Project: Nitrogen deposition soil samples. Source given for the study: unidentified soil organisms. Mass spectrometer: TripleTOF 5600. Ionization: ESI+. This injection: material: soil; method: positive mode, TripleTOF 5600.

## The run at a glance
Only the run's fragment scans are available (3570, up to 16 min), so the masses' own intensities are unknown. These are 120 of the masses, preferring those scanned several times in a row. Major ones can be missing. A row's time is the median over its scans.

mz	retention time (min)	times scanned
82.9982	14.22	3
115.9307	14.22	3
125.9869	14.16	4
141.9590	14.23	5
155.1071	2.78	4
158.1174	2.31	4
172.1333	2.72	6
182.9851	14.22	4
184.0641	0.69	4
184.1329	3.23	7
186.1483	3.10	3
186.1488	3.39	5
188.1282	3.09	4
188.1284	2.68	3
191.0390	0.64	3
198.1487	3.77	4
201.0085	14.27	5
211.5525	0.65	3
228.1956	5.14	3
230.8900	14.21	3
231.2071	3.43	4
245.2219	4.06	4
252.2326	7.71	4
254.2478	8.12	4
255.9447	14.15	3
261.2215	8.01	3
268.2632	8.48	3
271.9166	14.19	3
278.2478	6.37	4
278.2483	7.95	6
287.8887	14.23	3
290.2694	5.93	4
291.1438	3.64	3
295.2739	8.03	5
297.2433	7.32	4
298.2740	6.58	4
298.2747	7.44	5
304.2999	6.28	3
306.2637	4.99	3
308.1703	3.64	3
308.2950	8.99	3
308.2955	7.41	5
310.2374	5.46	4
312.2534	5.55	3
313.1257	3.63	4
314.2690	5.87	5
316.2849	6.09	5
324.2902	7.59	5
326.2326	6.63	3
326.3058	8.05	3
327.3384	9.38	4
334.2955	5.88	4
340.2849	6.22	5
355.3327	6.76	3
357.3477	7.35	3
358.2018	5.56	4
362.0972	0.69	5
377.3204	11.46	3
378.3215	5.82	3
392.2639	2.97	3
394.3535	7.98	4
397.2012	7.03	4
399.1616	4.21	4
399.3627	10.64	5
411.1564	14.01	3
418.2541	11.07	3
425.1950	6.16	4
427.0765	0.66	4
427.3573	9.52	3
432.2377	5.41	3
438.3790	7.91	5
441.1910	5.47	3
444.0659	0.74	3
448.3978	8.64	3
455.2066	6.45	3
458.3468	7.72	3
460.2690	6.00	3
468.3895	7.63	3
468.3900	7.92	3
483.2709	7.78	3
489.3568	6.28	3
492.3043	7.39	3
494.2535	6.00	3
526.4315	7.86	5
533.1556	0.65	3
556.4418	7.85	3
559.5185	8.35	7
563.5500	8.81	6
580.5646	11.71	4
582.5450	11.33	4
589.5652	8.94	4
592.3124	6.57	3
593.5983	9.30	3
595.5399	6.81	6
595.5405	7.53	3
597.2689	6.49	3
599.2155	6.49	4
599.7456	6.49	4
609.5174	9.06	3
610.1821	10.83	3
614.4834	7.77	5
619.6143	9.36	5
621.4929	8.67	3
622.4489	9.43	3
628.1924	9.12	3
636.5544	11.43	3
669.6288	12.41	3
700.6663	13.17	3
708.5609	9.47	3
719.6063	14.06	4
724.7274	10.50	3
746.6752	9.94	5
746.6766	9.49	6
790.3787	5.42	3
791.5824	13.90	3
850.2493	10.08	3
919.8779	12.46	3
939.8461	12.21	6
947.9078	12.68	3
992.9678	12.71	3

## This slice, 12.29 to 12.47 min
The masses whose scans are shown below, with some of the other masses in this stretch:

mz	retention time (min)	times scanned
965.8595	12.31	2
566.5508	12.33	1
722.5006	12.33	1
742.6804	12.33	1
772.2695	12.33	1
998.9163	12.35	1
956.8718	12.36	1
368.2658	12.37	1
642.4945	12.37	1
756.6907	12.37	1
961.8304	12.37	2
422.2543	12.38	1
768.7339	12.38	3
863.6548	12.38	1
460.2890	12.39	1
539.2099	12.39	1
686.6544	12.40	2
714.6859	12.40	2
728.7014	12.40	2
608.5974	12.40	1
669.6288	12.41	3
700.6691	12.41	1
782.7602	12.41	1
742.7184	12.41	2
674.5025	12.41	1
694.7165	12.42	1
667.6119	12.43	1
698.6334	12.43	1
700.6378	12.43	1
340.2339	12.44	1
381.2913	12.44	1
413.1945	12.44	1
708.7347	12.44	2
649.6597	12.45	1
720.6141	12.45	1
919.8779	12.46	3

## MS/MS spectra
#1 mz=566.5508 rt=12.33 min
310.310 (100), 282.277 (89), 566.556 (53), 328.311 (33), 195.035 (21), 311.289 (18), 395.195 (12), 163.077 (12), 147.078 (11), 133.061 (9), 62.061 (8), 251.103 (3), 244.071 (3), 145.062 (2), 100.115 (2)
Composition C36H72NO3+; not identified further. Confidence 0.91.
Annotated peaks: 62.061 C2H8NO+ | 282.277 C18H36NO+ | 310.310 C20H40NO+ | 566.556 precursor

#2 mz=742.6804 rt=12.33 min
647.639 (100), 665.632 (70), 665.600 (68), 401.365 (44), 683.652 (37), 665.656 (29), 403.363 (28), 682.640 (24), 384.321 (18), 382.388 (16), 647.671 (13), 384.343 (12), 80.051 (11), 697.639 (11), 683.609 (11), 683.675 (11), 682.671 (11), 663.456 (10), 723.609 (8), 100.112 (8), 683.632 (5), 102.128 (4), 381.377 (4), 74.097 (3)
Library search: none. No formula scored well. Neutral losses: C3H9N to 683.609. Small ions: 100.112 C6H14N+, 80.051 C5H6N+.

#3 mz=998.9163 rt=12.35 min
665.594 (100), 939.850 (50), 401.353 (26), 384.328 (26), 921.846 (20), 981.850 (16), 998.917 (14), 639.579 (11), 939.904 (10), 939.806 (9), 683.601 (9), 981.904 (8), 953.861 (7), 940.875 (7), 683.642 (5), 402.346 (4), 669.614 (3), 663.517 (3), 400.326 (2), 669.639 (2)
Best ion formula, uncertain: C64H120NO6+. This scan alone may not settle the call. Confidence 0.77.
Annotated peaks: 384.328 C26H42NO+ | 683.601 C45H79O4+ | 939.904 C63H119O4+ (CHNO2 lost) | 940.875 C61H114NO5+ (C3H6O lost) | 953.861 C62H113O6+ (C2H7N lost) | 998.917 precursor

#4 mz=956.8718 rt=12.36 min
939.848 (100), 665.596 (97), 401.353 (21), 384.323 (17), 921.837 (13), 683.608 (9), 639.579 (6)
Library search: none. No formula scored well. Neutral losses: NH3 to 939.848, H2O + NH3 to 921.837.

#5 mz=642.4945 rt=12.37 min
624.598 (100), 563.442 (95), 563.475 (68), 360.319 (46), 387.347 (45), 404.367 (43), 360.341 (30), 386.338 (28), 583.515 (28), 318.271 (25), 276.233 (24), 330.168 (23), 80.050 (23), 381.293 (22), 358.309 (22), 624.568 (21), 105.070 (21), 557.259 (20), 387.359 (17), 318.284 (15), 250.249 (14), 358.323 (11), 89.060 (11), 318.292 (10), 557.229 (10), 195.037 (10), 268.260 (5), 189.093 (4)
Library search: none. No formula scored well. Small ions: 105.070 C8H9+, 89.060 C4H9O2+, 80.050 C5H6N+.

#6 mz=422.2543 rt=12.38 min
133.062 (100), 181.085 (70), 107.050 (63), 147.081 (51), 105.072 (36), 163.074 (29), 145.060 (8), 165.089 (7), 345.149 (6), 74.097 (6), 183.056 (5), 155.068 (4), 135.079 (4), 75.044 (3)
Likely formula C23H32O6 ([M+NH4]+, ion C23H36NO6+). Confidence 0.96.
Annotated peaks: 107.050 C7H7O+ | 147.081 C10H11O+ | 163.074 C10H11O2+ | 181.085 C10H13O3+

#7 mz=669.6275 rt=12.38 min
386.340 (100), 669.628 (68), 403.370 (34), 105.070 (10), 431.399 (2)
Tentatively CCCCCCCCCCCCCCCCCC(=O)NCc1cccc(CNC(=O)CCCCCCCCCCCCCCCCC)c1 or a related isomer (C44H80N2O2, [M+H]+). Confidence 0.60.
Annotated peaks: 105.070 C8H9+ | 386.340 C26H44NO+ | 403.370 C26H47N2O+ | 669.628 precursor

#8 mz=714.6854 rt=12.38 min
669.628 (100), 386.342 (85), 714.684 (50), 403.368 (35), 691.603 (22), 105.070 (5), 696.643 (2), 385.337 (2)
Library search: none. Formula candidates: C46H88N3O2+, score 0.47. Neutral losses: C2H7N to 669.628.

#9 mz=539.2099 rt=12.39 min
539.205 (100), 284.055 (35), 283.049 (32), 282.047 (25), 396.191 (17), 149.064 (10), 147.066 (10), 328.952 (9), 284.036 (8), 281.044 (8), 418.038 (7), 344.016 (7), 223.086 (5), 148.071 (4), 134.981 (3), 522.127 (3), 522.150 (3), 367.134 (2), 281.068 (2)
Best ion formula, uncertain: C24H36NaO12+. Another ion of the same compound would help confirm this.

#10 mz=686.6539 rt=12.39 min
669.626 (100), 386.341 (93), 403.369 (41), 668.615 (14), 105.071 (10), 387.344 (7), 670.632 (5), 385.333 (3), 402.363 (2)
Elutes with scan 7, and the two masses fit one molecule, C44H80N2O2, as [M+H]+ there and [M+NH4]+ here. So this ion is probably C44H84N3O2+.
Ranked candidates for C44H80N2O2 [M+NH4]+: CCCCCCCCCCCCCCCCCC(=O)NCc1cccc(CNC(=O)CCCCCCCCCCCCCCCCC)c1: 48% | CCCCCCCCCCCCCCCCCC(=O)NCc1ccc(CNC(=O)CCCCCCCCCCCCCCCCC)cc1: 3% | not listed: 49%
Annotated peaks: 105.071 C8H9+ | 386.341 C26H44NO+ | 403.369 C26H47N2O+ | 669.626 C44H81N2O2+ (NH3 lost)

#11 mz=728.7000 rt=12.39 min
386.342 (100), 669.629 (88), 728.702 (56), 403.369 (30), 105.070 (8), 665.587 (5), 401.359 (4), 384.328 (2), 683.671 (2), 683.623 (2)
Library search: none. No formula scored well. Neutral losses: C3H9N to 669.629. Small ions: 105.070 C8H9+.

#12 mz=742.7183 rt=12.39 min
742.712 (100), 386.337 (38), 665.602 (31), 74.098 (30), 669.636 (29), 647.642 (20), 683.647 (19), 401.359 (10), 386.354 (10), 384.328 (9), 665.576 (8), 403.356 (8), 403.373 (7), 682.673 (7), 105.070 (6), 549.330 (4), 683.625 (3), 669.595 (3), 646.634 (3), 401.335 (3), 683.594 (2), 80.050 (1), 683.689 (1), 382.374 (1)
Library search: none. No formula scored well. Neutral losses: C3H9N to 683.647. Small ions: 105.070 C8H9+, 74.098 C4H12N+.

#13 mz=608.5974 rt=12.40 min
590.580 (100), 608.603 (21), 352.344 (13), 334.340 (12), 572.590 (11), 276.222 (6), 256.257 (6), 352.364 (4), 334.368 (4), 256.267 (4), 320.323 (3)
Best ion formula, uncertain: C39H78NO3+. This scan alone may not settle the call.

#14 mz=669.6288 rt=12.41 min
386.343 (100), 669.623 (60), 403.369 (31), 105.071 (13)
Tentatively CCCCCCCCCCCCCCCCCC(=O)NCc1cccc(CNC(=O)CCCCCCCCCCCCCCCCC)c1 or a related isomer (C44H80N2O2, [M+H]+). Confidence 0.60.
Annotated peaks: 105.071 C8H9+ | 386.343 C26H44NO+ | 403.369 C26H47N2O+ | 669.623 precursor

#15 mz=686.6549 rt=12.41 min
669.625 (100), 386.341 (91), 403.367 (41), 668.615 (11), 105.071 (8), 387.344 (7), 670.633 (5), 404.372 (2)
Comes out with scan 7, and together they fit one molecule, C44H80N2O2, as [M+H]+ there and [M+NH4]+ here. So this ion is probably C44H84N3O2+.
Ranked candidates for C44H80N2O2 [M+NH4]+: CCCCCCCCCCCCCCCCCC(=O)NCc1cccc(CNC(=O)CCCCCCCCCCCCCCCCC)c1: 48% | CCCCCCCCCCCCCCCCCC(=O)NCc1ccc(CNC(=O)CCCCCCCCCCCCCCCCC)cc1: 3% | not listed: 49%
Annotated peaks: 105.071 C8H9+ | 386.341 C26H44NO+ | 403.367 C26H47N2O+ | 669.625 C44H81N2O2+ (NH3 lost)

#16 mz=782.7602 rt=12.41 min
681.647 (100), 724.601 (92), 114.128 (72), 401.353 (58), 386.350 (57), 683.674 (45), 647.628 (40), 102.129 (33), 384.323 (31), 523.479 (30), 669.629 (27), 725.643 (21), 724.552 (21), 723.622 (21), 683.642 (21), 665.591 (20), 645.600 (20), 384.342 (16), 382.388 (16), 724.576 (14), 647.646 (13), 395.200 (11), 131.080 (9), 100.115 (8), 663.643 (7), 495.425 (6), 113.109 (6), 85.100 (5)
Best ion formula, uncertain: C49H100NO5+.

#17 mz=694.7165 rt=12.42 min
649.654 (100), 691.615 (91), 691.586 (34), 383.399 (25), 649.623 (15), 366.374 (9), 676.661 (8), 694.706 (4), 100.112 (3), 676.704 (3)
Likely inorganic or metal-containing ion. Confidence 0.80.

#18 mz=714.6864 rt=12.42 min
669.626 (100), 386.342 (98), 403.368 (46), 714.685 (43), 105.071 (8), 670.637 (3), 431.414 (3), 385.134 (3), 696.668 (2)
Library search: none. No formula scored well. Neutral losses: C2H7N to 669.626. Small ions: 105.071 C8H9+.

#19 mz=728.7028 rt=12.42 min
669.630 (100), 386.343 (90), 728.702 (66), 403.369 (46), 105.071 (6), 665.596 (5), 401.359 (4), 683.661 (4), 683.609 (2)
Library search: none. Formula candidates: C47H90N3O2+, score 0.50. Neutral losses: C3H9N to 669.630. Small ions: 105.071 C8H9+.

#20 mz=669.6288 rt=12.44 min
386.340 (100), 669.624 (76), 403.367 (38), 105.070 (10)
Tentatively CCCCCCCCCCCCCCCCCC(=O)NCc1cccc(CNC(=O)CCCCCCCCCCCCCCCCC)c1 or a related isomer (C44H80N2O2, [M+H]+). Confidence 0.60.
Annotated peaks: 105.070 C8H9+ | 386.340 C26H44NO+ | 403.367 C26H47N2O+ | 669.624 precursor

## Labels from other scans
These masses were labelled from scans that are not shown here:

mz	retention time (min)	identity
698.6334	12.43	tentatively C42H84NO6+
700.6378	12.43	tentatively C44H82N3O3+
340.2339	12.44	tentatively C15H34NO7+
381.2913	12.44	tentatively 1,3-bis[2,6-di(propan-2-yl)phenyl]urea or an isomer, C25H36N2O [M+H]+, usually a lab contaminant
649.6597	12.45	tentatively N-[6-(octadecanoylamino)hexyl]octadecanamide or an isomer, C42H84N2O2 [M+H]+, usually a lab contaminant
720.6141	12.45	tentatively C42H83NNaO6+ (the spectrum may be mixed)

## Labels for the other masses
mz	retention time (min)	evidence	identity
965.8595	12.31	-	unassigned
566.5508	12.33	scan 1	C36H72NO3+
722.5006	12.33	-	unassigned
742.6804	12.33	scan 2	unassigned
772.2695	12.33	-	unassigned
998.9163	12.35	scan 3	tentatively C64H120NO6+
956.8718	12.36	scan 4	unassigned
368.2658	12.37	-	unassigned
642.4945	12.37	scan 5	unassigned
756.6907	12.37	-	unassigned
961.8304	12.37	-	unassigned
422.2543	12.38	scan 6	probably C23H32O6 [M+NH4]+
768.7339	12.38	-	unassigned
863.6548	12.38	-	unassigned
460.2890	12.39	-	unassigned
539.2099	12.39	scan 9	tentatively C24H36NaO12+
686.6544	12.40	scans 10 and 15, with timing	probably [M+NH4]+ of the molecule that gives 669.6288 (C44H80N2O2), usually a lab contaminant
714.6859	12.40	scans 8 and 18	unassigned
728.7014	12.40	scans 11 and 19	unassigned
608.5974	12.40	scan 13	tentatively C39H78NO3+
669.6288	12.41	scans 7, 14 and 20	tentatively CCCCCCCCCCCCCCCCCC(=O)NCc1cccc(CNC(=O)CCCCCCCCCCCCCCCCC)c1 or an isomer, C44H80N2O2 [M+H]+, usually a lab contaminant
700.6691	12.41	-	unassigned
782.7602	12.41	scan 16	tentatively C49H100NO5+
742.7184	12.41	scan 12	unassigned
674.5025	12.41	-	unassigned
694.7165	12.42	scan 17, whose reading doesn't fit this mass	unassigned
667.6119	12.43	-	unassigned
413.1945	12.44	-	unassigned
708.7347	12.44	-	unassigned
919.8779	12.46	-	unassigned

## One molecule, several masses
- At 12.41 min, 2 masses probably come from one molecule, tentatively CCCCCCCCCCCCCCCCCC(=O)NCc1cccc(CNC(=O)CCCCCCCCCCCCCCCCC)c1 or an isomer (C44H80N2O2), usually a lab contaminant: 669.6288 [M+H]+ and 686.6544 [M+NH4]+.